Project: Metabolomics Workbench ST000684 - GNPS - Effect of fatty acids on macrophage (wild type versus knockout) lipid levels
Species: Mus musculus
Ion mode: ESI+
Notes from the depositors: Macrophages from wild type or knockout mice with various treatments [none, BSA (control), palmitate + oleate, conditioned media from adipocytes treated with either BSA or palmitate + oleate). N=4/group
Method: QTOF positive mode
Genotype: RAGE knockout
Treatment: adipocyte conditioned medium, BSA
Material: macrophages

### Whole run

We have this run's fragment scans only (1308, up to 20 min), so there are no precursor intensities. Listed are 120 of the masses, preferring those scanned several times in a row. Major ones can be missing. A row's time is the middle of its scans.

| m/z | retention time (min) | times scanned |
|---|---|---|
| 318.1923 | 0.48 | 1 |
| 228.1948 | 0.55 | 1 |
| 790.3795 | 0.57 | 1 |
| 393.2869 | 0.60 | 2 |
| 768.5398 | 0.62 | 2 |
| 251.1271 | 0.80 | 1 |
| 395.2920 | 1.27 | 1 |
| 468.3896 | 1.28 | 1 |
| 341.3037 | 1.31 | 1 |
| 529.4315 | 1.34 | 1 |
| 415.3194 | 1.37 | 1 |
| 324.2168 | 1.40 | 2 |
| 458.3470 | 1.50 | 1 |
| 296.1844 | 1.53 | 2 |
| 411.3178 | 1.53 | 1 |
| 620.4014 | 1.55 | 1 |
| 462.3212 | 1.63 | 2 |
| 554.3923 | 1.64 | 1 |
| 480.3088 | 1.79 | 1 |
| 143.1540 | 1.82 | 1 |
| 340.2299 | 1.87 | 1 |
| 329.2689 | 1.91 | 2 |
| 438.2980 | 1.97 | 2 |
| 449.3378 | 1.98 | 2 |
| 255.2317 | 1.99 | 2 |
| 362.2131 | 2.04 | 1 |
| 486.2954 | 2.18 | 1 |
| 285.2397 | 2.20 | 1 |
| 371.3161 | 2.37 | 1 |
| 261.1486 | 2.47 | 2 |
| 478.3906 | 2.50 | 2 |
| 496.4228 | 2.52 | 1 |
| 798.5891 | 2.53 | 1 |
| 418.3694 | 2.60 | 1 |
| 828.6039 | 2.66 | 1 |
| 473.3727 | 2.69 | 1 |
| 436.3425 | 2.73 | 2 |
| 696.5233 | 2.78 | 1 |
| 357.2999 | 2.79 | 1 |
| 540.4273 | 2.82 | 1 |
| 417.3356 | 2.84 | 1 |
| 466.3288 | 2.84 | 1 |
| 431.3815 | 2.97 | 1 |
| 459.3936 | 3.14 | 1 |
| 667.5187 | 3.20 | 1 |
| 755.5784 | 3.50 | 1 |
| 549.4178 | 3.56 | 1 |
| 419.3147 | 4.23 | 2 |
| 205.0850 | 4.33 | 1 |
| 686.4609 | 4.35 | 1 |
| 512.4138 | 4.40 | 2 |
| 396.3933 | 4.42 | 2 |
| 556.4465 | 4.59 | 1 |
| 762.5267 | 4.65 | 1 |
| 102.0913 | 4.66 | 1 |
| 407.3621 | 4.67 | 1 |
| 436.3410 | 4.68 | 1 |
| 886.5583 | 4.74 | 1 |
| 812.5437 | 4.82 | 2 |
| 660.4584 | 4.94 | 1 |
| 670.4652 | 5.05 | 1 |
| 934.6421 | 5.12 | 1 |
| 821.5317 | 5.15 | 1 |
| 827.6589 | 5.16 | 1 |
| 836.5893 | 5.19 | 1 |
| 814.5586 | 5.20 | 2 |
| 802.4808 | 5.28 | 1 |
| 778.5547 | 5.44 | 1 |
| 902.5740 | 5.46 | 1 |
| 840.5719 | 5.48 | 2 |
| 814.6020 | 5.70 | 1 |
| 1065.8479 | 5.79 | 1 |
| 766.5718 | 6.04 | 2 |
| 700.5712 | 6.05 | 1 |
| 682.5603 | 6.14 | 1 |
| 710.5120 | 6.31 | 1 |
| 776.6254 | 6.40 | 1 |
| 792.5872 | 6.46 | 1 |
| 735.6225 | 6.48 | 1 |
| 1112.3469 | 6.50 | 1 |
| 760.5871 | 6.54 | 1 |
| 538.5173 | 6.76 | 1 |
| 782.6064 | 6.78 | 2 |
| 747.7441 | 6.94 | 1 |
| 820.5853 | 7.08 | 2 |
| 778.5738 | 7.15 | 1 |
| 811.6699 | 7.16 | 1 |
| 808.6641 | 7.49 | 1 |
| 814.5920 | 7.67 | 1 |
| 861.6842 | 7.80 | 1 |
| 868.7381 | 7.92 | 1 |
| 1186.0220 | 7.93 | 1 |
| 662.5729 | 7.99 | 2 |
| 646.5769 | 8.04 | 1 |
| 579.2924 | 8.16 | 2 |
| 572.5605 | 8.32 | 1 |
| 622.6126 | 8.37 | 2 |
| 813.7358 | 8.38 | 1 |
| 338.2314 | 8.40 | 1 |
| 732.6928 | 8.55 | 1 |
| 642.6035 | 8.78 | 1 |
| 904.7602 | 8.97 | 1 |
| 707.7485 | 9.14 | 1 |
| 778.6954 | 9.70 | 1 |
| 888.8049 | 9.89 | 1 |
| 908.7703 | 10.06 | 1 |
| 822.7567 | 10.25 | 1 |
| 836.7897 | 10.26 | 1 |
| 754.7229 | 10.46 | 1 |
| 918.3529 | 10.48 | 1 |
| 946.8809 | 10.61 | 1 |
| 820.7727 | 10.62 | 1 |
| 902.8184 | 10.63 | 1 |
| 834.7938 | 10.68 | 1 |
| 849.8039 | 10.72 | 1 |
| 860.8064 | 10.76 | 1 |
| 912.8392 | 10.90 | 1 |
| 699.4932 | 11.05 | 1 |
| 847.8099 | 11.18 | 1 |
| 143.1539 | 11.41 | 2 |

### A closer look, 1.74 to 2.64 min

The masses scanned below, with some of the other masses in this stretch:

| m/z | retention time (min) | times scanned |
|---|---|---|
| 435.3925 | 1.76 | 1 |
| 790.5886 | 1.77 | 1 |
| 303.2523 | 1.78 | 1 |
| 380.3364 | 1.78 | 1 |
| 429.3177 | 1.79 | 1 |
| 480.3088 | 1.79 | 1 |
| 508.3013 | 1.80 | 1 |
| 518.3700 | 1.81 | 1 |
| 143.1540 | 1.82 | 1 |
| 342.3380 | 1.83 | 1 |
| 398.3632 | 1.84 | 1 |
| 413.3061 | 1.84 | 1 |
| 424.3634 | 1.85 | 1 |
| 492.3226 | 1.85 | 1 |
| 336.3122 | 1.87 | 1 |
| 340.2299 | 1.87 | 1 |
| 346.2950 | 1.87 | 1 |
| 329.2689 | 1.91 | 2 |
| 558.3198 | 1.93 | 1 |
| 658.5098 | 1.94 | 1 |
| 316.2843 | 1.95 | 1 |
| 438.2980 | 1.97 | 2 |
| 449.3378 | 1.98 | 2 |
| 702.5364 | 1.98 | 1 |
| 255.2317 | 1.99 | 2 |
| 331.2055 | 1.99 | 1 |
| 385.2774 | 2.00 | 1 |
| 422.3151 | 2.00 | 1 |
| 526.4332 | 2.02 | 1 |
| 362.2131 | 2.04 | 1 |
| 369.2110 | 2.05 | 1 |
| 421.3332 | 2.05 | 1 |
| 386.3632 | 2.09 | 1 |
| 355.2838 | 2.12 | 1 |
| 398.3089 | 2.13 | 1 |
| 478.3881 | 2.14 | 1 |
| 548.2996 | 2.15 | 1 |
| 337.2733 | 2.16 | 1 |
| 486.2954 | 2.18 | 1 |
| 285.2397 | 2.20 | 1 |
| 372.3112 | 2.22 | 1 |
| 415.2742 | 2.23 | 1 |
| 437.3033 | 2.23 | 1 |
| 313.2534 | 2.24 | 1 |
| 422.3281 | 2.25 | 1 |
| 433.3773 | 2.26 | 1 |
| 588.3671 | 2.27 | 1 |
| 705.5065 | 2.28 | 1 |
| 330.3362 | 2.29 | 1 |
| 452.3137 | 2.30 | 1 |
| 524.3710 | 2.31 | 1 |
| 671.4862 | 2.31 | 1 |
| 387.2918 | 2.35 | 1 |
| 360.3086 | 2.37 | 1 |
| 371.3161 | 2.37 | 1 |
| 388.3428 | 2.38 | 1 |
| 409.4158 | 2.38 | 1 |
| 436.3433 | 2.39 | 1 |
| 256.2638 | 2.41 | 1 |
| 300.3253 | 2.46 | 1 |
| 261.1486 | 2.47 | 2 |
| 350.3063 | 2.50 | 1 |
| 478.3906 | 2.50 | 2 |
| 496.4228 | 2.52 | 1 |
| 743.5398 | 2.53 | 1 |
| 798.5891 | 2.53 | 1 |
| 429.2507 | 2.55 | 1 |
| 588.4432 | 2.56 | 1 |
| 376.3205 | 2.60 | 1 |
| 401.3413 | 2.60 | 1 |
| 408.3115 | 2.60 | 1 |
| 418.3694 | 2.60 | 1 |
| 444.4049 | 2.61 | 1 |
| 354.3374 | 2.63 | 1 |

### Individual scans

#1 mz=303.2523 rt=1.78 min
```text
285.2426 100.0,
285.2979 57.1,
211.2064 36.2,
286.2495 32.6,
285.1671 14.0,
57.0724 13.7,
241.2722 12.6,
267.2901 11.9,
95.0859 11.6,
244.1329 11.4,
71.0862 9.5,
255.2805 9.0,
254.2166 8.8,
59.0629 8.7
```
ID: Tentatively the lipid MG 14:0 (C17H34O4, [M+H]+).
Peak formulas, by exact mass:
m/z 71.0862 C5H11+
m/z 95.0859 C7H11+
m/z 211.2064 C14H27O+ (loss of C3H8O3)
m/z 285.2426 C17H33O3+ (loss of H2O)

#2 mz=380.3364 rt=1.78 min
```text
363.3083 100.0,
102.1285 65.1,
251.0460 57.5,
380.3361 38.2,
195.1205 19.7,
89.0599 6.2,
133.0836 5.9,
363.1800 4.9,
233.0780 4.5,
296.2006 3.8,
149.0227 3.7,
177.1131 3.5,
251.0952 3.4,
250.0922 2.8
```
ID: Neutral losses: NH3 to 363.3083. Fragments with one fitting formula: 102.1285 C6H16N+, 89.0599 C4H9O2+. Formula: undetermined. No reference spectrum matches.

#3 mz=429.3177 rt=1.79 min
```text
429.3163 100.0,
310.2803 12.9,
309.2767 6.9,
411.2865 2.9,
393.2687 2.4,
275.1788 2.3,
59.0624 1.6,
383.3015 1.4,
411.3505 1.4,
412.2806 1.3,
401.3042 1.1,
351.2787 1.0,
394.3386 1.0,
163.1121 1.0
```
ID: Ion formula probably C22H46NaO6+. This ion alone may not settle the call.

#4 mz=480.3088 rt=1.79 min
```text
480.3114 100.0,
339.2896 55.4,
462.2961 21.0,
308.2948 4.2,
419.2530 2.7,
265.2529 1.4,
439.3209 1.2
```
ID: lysophosphatidylethanolamine; LPE 18:1; C23H46NO7P; [M+H]+.
Peak formulas, by exact mass:
m/z 308.2948 C20H38NO+
m/z 339.2896 C21H39O3+
m/z 419.2530 C21H40O6P+ (loss of C2H7NO)
m/z 462.2961 C23H45NO6P+ (loss of H2O)
m/z 480.3114 C23H47NO7P+ (precursor)

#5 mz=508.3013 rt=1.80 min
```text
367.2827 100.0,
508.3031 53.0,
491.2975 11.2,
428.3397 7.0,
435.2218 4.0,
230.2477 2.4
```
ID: Ion formula probably C24H47NO8P+. Class: Glycerophospholipids.
Peak formulas, by exact mass:
m/z 367.2827 C22H39O4+
m/z 508.3031 C24H47NO8P+ (precursor)

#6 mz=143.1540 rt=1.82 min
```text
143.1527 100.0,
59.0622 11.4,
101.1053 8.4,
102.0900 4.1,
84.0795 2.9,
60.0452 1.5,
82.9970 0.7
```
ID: Ion formula probably C8H19N2+. The call may need more than this one scan.

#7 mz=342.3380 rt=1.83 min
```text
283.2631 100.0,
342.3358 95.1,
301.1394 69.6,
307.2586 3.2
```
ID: [M]+ of C21H44NO2; a weak lead is hexadecanoylcholine, CCCCCCCCCCCCCCCC(=O)OCC[N+](C)(C)C or something close to it. Class: Organonitrogen compounds.
Peak formulas, by exact mass:
m/z 283.2631 C18H35O2+ (loss of C3H9N)
m/z 342.3358 C21H44NO2+ (precursor)

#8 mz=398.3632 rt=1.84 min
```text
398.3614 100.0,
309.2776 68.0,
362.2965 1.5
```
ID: The ion is C24H48NO3+. Class: Fatty Acyls.
Peak formulas, by exact mass:
m/z 309.2776 C20H37O2+ (loss of C4H11NO)
m/z 398.3614 C24H48NO3+ (precursor)
Structure candidates for C24H48NO3 [M]+, most likely first:
CCCCCCCCC=CCCCCCCCC(=O)OCC[N+](C)(C)CCO, p=0.11
something else, p=0.89

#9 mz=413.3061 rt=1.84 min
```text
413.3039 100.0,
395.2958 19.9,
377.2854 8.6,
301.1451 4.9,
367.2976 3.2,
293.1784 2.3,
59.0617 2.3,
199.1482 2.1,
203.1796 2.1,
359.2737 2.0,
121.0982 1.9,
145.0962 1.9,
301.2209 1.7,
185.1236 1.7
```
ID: The ion is C27H41O3+. Class: Steroids and steroid derivatives.
Peak formulas, by exact mass:
m/z 199.1482 C15H19+
m/z 203.1796 C15H23+
m/z 359.2737 C27H35+ (loss of 3 H2O)
m/z 367.2976 C26H39O+ (loss of CH2O2)
m/z 377.2854 C27H37O+ (loss of 2 H2O)
m/z 395.2958 C27H39O2+ (loss of H2O)
m/z 413.3039 C27H41O3+ (precursor)

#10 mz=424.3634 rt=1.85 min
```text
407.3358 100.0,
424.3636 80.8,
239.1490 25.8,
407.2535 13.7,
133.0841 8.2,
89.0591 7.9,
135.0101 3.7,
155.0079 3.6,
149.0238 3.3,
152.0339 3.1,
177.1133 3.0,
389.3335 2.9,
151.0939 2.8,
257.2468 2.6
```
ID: [M+NH4]+ of C22H46O6; probably Laureth-5, CCCCCCCCCCCCOCCOCCOCCOCCOCCO or a near isomer. Class: Organooxygen compounds.
Peak formulas, by exact mass:
m/z 239.1490 C10H23O6+
m/z 407.3358 C22H47O6+ (loss of NH3)
m/z 424.3636 C22H50NO6+ (precursor)
Structure candidates for C22H46O6 [M+NH4]+, most likely first:
Laureth-5, CCCCCCCCCCCCOCCOCCOCCOCCOCCO, p=0.49
CCCCCCCCCCC(C)OCCOCCOCCOCCOCCO, p=0.04
something else, p=0.47

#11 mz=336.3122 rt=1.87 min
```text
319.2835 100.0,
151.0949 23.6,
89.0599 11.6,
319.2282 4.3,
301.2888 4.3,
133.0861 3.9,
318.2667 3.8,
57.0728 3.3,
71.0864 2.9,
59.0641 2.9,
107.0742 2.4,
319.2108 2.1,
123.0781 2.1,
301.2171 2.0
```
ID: Fragments with one fitting formula: 89.0599 C4H9O2+. Formula: undetermined. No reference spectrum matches.

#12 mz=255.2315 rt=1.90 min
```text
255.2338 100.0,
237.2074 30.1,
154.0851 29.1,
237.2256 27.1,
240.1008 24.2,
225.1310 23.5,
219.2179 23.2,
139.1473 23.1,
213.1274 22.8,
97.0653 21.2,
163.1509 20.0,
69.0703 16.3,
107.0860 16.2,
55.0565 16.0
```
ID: Ion formula probably C16H31O2+.

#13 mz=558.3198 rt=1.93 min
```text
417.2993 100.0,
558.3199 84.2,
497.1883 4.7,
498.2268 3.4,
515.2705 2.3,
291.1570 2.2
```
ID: The ion is C28H49NO8P+. Class: Glycerophospholipids.
Peak formulas, by exact mass:
m/z 417.2993 C26H41O4+
m/z 558.3199 C28H49NO8P+ (precursor)

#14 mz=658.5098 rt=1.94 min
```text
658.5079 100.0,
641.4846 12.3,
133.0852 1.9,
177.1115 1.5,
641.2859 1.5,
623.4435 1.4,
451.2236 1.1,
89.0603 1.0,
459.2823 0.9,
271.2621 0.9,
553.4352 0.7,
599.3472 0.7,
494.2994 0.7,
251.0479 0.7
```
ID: Ion C33H72NO11+, likely [M+NH4]+ of C33H68O11; structure open. Class: Organooxygen compounds.
Peak formulas, by exact mass:
m/z 89.0603 C4H9O2+
m/z 133.0852 C6H13O3+
m/z 177.1115 C8H17O4+
m/z 271.2621 C17H35O2+
m/z 459.2823 C20H43O11+
m/z 641.4846 C33H69O11+ (loss of NH3)
m/z 658.5079 C33H72NO11+ (precursor)
Structure candidates for C33H68O11 [M+NH4]+, most likely first:
C13-Alcohol-10-ethoxylate, CCCCCCCCCCCCCOCCOCCOCCOCCOCCOCCOCCOCCOCCOCCO, p=0.38
CC(C)CCCCCCCCCCOCCOCCOCCOCCOCCOCCOCCOCCOCCOCCO, p=0.16
something else, p=0.46

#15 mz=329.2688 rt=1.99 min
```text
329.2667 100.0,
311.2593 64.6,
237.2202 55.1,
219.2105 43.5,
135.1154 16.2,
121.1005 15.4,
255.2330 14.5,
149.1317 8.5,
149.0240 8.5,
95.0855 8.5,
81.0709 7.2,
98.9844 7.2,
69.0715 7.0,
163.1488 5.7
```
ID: Ion C19H37O4+, likely [M+H]+ of C19H36O4; structure open. Class: Glycerolipids.
Peak formulas, by exact mass:
m/z 95.0855 C7H11+
m/z 121.1005 C9H13+
m/z 149.1317 C11H17+
m/z 163.1488 C12H19+
m/z 219.2105 C16H27+
m/z 237.2202 C16H29O+ (loss of C3H8O3)
m/z 255.2330 C16H31O2+ (loss of C3H6O2)
m/z 311.2593 C19H35O3+ (loss of H2O)
m/z 329.2667 C19H37O4+ (precursor)

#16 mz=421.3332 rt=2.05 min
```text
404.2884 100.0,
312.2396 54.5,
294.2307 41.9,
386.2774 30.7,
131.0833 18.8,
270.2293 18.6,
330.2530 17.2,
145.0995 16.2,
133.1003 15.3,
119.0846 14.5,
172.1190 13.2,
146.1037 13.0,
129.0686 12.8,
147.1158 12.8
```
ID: Fragments with one fitting formula: 147.1158 C11H15+, 133.1003 C10H13+, 119.0846 C9H11+. Formula: undetermined. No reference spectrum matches.

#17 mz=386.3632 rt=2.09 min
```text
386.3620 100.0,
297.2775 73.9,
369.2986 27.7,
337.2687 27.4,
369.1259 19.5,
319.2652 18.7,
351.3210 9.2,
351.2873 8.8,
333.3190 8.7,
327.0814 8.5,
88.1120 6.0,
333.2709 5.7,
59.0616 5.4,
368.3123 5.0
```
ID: Ion formula probably C23H48NO3+.

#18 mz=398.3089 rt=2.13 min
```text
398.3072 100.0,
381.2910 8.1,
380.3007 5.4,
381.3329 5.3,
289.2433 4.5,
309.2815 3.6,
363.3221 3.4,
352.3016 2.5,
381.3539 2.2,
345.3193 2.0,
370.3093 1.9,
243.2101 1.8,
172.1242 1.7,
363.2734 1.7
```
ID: Neutral losses: CH2O2 to 352.3016. Formula: undetermined. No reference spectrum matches.

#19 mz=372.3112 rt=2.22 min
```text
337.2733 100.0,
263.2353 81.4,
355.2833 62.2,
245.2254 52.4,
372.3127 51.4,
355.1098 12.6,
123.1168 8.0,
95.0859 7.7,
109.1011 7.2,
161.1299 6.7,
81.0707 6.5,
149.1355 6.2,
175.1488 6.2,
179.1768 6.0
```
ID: The ion is C21H42NO4+. Class: Fatty Acyls.
Peak formulas, by exact mass:
m/z 81.0707 C6H9+
m/z 95.0859 C7H11+
m/z 109.1011 C8H13+
m/z 123.1168 C9H15+
m/z 175.1488 C13H19+
m/z 245.2254 C18H29+
m/z 263.2353 C18H31O+
m/z 337.2733 C21H37O3+ (loss of H2O + NH3)
m/z 355.2833 C21H39O4+ (loss of NH3)
m/z 372.3127 C21H42NO4+ (precursor)

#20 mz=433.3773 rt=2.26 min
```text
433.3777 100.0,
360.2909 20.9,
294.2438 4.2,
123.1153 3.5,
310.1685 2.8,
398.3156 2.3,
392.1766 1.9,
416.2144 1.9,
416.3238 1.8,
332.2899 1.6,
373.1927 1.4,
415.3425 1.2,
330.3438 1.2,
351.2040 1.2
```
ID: Ranked ion formulas (unconfirmed): C27H49N2O2+, score 0.12. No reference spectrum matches.

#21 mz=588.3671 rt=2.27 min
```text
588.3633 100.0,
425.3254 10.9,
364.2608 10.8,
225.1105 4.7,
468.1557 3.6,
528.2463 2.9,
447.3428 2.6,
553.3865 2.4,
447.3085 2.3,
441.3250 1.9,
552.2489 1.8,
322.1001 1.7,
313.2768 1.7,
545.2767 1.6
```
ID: Ranked ion formulas (unconfirmed): C37H50NO5+, score 0.46. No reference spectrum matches.

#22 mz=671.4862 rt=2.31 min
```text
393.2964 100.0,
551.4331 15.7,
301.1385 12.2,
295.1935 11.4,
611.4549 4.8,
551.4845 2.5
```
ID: Ranked ion formulas (unconfirmed): C36H67N2O9+, score 0.10. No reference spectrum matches.

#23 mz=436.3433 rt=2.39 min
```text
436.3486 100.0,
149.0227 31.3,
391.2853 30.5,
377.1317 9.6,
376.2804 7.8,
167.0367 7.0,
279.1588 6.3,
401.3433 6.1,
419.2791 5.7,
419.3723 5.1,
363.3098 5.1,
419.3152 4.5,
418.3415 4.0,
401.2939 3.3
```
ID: Neutral losses: NH3 to 419.3152, C2H7N to 391.2853. Formula: undetermined. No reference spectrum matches.

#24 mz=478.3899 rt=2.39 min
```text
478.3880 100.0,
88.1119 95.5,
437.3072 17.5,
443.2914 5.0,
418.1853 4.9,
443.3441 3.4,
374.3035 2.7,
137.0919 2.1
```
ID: Ion formula probably C29H52NO4+. This scan alone may not settle the call.
Peak formulas, by exact mass:
m/z 88.1119 C5H14N+
m/z 478.3880 C29H52NO4+ (precursor)

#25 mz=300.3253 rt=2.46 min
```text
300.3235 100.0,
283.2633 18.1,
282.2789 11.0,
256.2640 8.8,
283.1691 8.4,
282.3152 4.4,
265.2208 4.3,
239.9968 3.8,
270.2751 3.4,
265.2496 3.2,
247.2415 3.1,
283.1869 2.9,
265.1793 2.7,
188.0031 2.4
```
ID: Ion formula probably C19H42NO+. The call may need more than this one scan.

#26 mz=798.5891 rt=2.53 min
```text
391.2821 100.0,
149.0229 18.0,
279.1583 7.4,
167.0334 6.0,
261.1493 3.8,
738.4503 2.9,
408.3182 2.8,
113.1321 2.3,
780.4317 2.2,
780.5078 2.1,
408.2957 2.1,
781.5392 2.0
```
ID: Ion C48H80NO8+, likely [2M+NH4]+ of C24H38O4; structure open. Class: Benzene and substituted derivatives. This ion alone may not settle the call.
Peak formulas, by exact mass:
m/z 149.0229 C8H5O3+
m/z 167.0334 C8H7O4+
m/z 279.1583 C16H23O4+
m/z 391.2821 C24H39O4+

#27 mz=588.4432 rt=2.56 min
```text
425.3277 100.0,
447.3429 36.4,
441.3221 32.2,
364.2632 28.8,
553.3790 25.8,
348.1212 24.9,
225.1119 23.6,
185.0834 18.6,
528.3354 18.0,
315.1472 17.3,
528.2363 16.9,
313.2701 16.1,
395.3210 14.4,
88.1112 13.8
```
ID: Fragments with one fitting formula: 88.1112 C5H14N+. Formula: undetermined. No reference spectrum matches.

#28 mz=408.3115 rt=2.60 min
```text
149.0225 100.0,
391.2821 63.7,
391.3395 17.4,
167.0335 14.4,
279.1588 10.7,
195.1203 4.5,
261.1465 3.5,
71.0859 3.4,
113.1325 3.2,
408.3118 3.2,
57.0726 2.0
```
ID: Ion C24H42NO4+, likely [M+NH4]+ of C24H38O4; structure open. Class: Benzene and substituted derivatives.
Peak formulas, by exact mass:
m/z 149.0225 C8H5O3+
m/z 167.0335 C8H7O4+
m/z 279.1588 C16H23O4+
m/z 391.2821 C24H39O4+ (loss of NH3)
m/z 408.3118 C24H42NO4+ (precursor)

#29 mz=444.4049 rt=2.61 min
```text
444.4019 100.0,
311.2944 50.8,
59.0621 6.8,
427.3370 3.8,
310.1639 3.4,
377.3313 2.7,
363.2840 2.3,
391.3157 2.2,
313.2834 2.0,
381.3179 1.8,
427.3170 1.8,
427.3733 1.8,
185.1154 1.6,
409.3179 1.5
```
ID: Ion formula probably C26H54NO4+. Class: Fatty Acyls.
Peak formulas, by exact mass:
m/z 311.2944 C20H39O2+
m/z 444.4019 C26H54NO4+ (precursor)

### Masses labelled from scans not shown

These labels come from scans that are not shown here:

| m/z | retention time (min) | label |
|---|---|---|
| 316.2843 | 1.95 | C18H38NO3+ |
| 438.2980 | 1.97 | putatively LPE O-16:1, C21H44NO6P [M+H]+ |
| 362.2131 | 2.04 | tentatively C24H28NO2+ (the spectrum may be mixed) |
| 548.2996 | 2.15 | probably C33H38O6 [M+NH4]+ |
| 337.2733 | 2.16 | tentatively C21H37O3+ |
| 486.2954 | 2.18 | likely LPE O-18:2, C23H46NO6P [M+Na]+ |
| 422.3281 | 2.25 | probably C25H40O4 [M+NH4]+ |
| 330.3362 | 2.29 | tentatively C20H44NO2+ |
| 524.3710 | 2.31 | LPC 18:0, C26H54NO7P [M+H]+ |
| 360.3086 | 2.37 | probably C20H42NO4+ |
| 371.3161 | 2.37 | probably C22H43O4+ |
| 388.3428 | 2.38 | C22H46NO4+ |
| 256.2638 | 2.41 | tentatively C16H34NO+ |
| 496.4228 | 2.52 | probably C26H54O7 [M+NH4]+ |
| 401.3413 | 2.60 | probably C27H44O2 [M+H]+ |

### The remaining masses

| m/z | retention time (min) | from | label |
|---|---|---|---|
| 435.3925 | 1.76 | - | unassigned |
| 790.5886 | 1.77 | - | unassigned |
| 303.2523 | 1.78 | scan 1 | tentatively MG 14:0, C17H34O4 [M+H]+ |
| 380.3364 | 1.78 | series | likely an ethoxylated polymer, in a series with steps of C2H4O |
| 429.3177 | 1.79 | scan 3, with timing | probably [M+Na]+ of the molecule that gives 424.3634 (likely Laureth-5 or an isomer), usually a lab contaminant |
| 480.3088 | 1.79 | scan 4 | LPE 18:1, C23H46NO7P [M+H]+ |
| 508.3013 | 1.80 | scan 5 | tentatively C24H47NO8P+ |
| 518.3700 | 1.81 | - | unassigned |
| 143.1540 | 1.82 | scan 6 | tentatively C8H19N2+ |
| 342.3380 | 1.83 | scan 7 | tentatively hexadecanoylcholine or an isomer, C21H44NO2 [M]+ |
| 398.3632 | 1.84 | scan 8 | C24H48NO3+ |
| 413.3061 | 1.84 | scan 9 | C27H41O3+ |
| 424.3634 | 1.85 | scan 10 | likely Laureth-5 or an isomer, C22H46O6 [M+NH4]+, usually a lab contaminant |
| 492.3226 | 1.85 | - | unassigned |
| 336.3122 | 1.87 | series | likely an ethoxylated polymer, in a series with steps of C2H4O |
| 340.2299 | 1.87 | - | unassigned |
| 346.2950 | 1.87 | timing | probably [M+NH4]+ of the molecule that gives 329.2689 (C19H36O4) |
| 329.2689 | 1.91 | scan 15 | probably C19H36O4 [M+H]+ |
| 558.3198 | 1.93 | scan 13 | C28H49NO8P+ |
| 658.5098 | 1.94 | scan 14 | probably C33H68O11 [M+NH4]+ |
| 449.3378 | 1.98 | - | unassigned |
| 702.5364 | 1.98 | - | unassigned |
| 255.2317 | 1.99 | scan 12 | tentatively C16H31O2+ |
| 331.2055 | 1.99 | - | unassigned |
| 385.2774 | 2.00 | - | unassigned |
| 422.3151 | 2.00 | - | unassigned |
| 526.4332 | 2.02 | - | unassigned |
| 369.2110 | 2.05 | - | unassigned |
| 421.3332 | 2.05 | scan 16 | unassigned |
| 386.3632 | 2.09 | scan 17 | tentatively C23H48NO3+ |
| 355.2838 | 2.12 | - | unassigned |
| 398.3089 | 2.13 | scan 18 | unassigned |
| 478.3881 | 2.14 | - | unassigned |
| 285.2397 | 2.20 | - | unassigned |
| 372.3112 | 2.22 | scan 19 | C21H42NO4+ |
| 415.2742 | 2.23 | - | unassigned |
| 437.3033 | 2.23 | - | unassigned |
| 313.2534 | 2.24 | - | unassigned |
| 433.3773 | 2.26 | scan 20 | unassigned |
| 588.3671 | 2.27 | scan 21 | unassigned |
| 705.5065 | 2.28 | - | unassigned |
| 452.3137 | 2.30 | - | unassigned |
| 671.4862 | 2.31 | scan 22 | unassigned |
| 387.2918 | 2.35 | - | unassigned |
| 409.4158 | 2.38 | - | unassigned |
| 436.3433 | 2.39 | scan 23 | unassigned |
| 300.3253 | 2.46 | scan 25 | tentatively C19H42NO+ |
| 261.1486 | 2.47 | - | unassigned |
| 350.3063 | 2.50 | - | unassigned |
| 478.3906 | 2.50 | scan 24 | tentatively C29H52NO4+ |
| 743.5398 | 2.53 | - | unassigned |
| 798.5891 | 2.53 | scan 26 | probably C24H38O4 [2M+NH4]+ |
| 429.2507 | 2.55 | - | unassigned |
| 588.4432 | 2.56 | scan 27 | unassigned |
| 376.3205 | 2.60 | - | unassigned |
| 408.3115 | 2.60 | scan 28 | probably C24H38O4 [M+NH4]+ |
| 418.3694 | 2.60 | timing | probably [M+NH4]+ of the molecule that gives 401.3413 (C27H44O2) |
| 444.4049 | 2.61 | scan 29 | tentatively C26H54NO4+ |
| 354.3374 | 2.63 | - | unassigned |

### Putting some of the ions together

- At 1.85 min, 2 masses probably come from one molecule, likely Laureth-5 or an isomer (C22H46O6), usually a lab contaminant: 424.3634 [M+NH4]+ and 429.3177 [M+Na]+.
- At 1.91 min, 2 masses probably come from one molecule, C19H36O4: 329.2689 [M+H]+ and 346.2950 [M+NH4]+.
- At 2.60 min, 2 masses probably come from one molecule, C27H44O2: 401.3413 [M+H]+ and 418.3694 [M+NH4]+.